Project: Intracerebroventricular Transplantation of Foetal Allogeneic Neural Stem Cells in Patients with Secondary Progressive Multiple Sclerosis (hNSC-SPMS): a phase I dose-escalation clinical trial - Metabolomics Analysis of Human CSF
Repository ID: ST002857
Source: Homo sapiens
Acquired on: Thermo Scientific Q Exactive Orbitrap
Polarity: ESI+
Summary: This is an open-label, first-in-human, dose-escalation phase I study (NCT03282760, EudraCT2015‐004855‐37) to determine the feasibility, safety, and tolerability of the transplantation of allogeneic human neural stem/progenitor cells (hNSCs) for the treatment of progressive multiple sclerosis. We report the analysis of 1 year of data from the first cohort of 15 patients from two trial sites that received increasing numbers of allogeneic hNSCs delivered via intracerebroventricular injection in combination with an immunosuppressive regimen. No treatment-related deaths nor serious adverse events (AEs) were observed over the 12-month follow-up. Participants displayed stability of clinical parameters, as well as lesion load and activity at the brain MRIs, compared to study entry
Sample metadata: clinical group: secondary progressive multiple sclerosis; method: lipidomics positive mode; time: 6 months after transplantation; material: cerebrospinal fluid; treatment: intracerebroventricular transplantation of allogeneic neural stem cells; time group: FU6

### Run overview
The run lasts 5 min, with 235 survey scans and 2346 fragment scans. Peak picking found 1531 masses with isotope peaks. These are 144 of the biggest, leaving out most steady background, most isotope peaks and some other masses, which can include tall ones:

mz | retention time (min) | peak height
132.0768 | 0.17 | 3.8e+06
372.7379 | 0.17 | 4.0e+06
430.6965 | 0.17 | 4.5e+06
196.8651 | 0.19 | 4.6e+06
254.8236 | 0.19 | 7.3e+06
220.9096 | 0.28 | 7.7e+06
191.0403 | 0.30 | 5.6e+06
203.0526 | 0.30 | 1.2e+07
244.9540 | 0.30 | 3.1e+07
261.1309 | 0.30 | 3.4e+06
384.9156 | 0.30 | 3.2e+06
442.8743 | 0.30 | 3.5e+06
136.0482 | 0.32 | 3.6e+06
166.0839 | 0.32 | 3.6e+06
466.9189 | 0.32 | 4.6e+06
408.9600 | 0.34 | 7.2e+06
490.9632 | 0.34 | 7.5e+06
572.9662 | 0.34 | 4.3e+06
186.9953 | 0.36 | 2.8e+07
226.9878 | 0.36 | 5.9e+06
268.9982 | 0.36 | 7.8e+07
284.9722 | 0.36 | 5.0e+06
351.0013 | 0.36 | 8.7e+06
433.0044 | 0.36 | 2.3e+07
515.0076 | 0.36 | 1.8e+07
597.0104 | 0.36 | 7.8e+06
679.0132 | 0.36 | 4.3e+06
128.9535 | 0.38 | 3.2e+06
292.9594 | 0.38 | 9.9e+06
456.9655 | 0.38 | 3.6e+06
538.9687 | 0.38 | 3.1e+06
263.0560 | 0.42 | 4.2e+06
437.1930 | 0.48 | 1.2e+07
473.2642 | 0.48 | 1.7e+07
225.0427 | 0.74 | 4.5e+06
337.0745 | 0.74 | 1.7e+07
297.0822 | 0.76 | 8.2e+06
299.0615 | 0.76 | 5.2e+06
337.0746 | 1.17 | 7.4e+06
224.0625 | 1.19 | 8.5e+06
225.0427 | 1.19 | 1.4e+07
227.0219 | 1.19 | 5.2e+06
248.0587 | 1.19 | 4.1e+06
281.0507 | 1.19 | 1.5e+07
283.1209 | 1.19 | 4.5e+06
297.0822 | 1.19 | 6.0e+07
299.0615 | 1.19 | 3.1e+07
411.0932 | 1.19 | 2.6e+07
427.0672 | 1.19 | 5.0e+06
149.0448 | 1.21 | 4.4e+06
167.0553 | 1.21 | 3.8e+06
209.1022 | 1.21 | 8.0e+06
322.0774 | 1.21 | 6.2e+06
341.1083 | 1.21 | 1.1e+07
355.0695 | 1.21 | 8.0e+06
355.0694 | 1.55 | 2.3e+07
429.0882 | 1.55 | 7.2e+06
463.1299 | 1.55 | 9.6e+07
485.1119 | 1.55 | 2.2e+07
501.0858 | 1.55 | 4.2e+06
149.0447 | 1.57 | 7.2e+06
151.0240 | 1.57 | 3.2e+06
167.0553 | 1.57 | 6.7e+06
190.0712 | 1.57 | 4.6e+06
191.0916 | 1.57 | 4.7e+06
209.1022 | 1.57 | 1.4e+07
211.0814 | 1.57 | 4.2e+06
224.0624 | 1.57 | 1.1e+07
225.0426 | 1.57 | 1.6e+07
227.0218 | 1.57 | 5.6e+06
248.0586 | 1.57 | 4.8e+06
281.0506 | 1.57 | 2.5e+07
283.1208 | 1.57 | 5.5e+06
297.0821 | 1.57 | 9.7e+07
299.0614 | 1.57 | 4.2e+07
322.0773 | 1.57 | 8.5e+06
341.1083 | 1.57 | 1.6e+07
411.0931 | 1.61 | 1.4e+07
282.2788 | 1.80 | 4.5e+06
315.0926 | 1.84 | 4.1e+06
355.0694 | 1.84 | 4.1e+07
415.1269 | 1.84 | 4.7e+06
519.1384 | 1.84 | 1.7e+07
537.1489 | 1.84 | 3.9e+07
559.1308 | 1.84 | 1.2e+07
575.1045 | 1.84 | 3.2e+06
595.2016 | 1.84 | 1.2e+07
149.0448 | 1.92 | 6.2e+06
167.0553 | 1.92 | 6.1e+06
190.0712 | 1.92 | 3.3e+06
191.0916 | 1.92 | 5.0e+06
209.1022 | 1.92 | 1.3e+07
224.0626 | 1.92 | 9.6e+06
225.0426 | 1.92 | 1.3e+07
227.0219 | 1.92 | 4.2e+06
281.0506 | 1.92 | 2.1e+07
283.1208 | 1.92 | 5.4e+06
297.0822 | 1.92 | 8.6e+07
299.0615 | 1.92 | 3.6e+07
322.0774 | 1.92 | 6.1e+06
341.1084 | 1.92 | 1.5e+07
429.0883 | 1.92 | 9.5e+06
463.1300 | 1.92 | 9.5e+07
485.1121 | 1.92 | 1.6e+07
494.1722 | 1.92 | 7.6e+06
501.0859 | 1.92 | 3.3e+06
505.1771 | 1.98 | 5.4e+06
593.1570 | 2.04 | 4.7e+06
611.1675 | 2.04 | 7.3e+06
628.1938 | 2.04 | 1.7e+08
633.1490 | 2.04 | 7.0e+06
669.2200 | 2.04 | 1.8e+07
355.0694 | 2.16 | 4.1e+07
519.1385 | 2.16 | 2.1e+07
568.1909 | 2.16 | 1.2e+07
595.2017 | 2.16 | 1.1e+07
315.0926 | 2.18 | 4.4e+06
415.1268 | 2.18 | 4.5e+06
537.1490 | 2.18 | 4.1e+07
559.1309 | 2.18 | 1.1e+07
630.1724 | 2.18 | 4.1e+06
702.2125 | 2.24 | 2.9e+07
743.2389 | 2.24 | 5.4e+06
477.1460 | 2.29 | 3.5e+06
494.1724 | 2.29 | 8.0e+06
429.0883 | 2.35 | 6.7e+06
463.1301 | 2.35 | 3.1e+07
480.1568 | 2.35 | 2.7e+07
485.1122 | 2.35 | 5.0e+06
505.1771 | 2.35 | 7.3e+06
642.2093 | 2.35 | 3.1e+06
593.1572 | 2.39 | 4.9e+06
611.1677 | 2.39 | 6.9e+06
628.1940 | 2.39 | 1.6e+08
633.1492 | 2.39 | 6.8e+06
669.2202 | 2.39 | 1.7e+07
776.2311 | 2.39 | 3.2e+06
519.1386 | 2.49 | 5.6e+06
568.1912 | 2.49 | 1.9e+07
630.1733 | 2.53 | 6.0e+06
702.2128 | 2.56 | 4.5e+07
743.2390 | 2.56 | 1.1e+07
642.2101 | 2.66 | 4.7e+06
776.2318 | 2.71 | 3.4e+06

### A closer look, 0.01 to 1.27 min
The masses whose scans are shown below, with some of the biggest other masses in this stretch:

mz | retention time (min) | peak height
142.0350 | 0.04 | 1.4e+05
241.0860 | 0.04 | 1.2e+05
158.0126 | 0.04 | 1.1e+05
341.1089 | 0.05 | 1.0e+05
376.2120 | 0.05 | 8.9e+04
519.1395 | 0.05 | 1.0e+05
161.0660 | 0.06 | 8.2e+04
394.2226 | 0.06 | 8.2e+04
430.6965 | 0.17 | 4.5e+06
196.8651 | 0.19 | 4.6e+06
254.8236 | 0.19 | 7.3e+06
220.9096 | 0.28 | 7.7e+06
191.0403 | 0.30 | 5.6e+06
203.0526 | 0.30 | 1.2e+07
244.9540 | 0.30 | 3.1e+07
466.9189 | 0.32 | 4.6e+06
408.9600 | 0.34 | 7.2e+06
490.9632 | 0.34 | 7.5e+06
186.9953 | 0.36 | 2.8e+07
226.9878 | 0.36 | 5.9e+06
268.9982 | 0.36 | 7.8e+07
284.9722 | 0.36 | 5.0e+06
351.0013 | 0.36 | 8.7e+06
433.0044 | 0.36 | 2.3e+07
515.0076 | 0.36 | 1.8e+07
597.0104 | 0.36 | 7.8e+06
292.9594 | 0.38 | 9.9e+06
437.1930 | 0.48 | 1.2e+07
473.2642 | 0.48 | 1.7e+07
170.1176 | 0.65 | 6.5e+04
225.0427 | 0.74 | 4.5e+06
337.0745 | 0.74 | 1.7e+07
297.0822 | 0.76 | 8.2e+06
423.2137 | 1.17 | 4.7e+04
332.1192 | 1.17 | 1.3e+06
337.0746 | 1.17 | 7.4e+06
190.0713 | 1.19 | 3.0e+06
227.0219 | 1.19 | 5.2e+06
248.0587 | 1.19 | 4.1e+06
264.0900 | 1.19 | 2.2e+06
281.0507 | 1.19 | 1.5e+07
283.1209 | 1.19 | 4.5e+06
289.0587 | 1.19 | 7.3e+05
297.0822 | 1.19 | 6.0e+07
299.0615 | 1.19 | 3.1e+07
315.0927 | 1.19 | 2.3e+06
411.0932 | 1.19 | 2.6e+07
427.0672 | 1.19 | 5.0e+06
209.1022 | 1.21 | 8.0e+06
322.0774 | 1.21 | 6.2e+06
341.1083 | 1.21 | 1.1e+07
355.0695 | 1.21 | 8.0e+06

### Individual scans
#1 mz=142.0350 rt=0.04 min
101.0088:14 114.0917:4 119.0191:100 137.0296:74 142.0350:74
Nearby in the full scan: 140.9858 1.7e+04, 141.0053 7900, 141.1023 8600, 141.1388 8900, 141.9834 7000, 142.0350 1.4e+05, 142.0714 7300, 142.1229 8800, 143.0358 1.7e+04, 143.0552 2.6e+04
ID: Reads as magnesium adduct ion (MgC4H8NO3+). A better scan would help confirm this.

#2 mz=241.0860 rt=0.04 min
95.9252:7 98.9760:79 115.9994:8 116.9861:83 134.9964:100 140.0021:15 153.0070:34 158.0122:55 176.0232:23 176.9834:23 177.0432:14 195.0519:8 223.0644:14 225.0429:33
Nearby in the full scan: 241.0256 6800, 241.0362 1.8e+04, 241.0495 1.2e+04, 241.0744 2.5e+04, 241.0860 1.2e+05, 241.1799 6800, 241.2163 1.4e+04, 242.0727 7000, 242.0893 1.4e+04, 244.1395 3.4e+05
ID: Reads as calcium adduct ion (CaC9H17N2O3+).

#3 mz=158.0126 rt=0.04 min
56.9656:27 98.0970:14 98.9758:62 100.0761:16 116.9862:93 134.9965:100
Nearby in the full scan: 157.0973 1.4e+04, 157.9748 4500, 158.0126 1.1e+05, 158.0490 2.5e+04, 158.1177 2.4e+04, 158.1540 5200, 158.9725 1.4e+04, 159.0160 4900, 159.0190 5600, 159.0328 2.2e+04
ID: Reads as calcium adduct ion (CaC4H8NO3+).

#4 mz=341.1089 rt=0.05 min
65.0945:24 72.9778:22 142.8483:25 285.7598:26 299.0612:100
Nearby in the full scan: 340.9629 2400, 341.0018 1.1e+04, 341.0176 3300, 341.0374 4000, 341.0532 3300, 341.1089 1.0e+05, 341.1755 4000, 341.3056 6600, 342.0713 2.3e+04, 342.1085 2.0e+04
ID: Best ion formula, uncertain: C12H21O11+.
Fragment ions: 299.0612 C9H15O11+ (C3H6 lost)

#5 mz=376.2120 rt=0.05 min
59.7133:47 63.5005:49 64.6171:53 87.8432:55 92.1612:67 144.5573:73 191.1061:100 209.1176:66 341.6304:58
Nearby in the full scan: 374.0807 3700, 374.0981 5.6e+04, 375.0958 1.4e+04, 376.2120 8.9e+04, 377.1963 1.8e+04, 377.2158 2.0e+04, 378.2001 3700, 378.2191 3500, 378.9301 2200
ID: The ion is C21H30NO5+. A better scan would help confirm this. Some main peaks are unassigned, so the spectrum may be mixed.

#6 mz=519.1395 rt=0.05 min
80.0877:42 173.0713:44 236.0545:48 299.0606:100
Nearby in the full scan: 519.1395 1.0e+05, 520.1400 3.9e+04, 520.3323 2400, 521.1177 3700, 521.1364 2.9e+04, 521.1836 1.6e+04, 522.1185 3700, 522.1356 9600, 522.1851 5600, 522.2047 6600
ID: Likely siloxane background ion. A better scan would help confirm this.

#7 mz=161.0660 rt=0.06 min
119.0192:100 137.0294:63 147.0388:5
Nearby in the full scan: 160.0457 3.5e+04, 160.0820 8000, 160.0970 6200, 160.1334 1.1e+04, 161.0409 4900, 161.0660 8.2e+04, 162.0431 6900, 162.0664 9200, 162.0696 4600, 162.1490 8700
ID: Reads as magnesium adduct ion (MgC5H13O4+). A better scan would help confirm this.

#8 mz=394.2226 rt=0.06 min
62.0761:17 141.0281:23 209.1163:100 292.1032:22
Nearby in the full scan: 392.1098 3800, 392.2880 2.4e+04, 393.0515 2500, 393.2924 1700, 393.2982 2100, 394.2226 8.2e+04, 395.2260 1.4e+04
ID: The ion is C21H32NO6+. A better scan would help confirm this.

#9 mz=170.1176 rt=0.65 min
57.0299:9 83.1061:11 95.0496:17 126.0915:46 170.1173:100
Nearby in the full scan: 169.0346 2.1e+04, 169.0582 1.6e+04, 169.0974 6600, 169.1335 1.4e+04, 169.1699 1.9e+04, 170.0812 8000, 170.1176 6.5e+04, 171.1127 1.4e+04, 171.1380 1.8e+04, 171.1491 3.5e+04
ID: The ion is C9H16NO2+.
Ranked candidates: 0.07 5-(ethenoxymethyl)-7-oxabicyclo[2.2.1]heptan-2-amine, C=COCC1CC2OC1CC2N as [M+H]+ | 0.03 6,6-dimethyl-2-oxa-6-azoniatricyclo[3.3.1.03,7]nonan-4-ol, C[N+]1(C)C2CC3CC1C(O3)C2O as [M]+ | 0.03 CC1OC(C)(C)C2CCC(=O)N12 as [M+H]+ | 0.87 none of these
Fragment ions: 170.1173 precursor | 126.0915 C7H12NO+ (C2H4O lost) | 95.0496 C6H7O+ (C3H9NO lost)

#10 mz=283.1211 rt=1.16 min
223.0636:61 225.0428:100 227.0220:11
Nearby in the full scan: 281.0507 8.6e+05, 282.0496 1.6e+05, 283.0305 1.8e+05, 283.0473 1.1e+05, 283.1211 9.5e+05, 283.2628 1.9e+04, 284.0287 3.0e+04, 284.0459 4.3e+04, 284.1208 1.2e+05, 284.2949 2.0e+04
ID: Likely siloxane background ion.

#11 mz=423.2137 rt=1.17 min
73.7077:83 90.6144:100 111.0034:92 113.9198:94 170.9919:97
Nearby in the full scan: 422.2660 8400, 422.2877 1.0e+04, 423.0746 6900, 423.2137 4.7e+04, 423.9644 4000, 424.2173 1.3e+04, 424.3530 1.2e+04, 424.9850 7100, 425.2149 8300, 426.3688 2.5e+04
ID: Best ion formula, uncertain: C24H32NaO5+. Another ion of the same compound would help confirm this. Some main peaks are unassigned, so the spectrum may be mixed.

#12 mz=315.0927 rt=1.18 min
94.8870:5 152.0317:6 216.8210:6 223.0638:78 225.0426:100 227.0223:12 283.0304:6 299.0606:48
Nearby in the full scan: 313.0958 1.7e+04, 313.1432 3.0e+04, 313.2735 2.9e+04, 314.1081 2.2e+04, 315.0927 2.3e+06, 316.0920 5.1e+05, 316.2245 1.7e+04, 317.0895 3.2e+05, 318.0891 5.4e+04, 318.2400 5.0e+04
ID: Likely siloxane background ion.

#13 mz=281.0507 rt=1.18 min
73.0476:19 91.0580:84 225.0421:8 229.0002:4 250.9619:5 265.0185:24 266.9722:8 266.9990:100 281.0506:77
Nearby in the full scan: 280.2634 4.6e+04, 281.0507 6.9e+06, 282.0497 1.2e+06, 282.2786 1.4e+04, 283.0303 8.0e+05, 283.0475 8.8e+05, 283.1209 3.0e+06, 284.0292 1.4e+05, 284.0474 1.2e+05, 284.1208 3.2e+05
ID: Likely siloxane background ion.

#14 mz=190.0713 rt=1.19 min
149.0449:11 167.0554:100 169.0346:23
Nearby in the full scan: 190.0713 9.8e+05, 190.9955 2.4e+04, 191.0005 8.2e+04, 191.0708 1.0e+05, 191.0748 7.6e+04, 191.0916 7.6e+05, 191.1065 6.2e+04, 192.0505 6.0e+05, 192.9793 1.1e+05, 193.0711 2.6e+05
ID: Likely siloxane background ion.

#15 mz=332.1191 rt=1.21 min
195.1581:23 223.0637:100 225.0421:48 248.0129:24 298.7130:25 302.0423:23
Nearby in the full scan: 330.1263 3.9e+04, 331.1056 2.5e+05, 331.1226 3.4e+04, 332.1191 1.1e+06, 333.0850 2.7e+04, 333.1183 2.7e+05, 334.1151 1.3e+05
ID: Likely siloxane background ion.

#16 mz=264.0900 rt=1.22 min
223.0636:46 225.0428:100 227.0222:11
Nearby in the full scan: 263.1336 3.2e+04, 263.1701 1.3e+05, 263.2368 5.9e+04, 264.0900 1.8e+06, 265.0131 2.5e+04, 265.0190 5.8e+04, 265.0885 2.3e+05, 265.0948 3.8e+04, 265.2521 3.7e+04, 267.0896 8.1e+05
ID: Likely siloxane background ion.

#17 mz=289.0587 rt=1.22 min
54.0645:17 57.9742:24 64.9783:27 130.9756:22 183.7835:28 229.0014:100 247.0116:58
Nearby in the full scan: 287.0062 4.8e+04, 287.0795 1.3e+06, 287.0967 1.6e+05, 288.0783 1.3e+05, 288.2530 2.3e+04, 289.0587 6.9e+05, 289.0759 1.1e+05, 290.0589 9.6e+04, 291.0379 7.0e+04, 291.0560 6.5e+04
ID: Best ion formula, uncertain: C11H14ClN2O5+. A better scan would help confirm this.
Fragment ions: 247.0116 C8H8ClN2O5+ (C3H6 lost) | 229.0014 C8H6ClN2O4+ (C3H8O lost) | 64.9783 CH2ClO+

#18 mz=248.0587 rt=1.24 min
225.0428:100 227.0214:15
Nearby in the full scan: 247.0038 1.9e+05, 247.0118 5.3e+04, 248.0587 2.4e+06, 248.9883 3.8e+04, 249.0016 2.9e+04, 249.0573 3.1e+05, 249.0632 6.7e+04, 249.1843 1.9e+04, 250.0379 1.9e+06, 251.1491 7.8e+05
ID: Likely siloxane background ion.

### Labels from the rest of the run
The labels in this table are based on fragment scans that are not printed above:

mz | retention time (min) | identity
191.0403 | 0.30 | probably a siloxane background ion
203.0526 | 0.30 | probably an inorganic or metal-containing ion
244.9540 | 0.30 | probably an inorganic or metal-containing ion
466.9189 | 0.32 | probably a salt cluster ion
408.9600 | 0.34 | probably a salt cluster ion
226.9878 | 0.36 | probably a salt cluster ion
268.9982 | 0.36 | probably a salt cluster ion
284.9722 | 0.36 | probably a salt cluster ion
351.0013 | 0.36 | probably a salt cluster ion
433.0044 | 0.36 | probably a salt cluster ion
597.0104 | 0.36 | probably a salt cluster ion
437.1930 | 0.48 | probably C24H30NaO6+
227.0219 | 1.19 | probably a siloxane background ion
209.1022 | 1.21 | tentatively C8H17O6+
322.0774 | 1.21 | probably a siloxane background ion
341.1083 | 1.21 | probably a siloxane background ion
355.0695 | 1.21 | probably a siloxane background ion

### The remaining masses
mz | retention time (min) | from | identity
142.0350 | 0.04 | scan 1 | probably a magnesium adduct ion
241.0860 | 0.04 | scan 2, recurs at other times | probably a calcium adduct ion (perhaps background, or a peak's tail)
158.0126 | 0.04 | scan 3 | probably a calcium adduct ion
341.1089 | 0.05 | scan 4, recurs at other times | tentatively C12H21O11+ (perhaps background, or a peak's tail)
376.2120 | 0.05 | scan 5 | probably C21H30NO5+ (the spectrum may be mixed)
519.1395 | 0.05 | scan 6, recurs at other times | probably a siloxane background ion (perhaps background, or a peak's tail)
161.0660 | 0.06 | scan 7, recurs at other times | probably a magnesium adduct ion (perhaps background, or a peak's tail)
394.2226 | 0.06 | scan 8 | probably C21H32NO6+
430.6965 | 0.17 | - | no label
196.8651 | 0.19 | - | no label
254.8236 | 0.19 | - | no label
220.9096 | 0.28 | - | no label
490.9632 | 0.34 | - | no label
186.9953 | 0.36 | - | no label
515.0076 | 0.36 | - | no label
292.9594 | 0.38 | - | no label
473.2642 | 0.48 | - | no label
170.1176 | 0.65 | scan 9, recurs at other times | C9H16NO2+ (perhaps background, or a peak's tail)
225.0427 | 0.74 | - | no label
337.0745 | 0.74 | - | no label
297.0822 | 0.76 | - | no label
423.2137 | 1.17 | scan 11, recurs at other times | tentatively C24H32NaO5+ (the spectrum may be mixed) (perhaps background, or a peak's tail)
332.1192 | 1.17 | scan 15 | probably a siloxane background ion
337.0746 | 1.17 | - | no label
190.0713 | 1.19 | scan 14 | probably a siloxane background ion
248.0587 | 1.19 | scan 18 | probably a siloxane background ion
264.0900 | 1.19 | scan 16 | probably a siloxane background ion
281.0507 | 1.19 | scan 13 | probably a siloxane background ion
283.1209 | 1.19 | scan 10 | probably a siloxane background ion
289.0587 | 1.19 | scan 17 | tentatively C11H14ClN2O5+
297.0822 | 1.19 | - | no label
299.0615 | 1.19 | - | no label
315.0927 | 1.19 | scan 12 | probably a siloxane background ion
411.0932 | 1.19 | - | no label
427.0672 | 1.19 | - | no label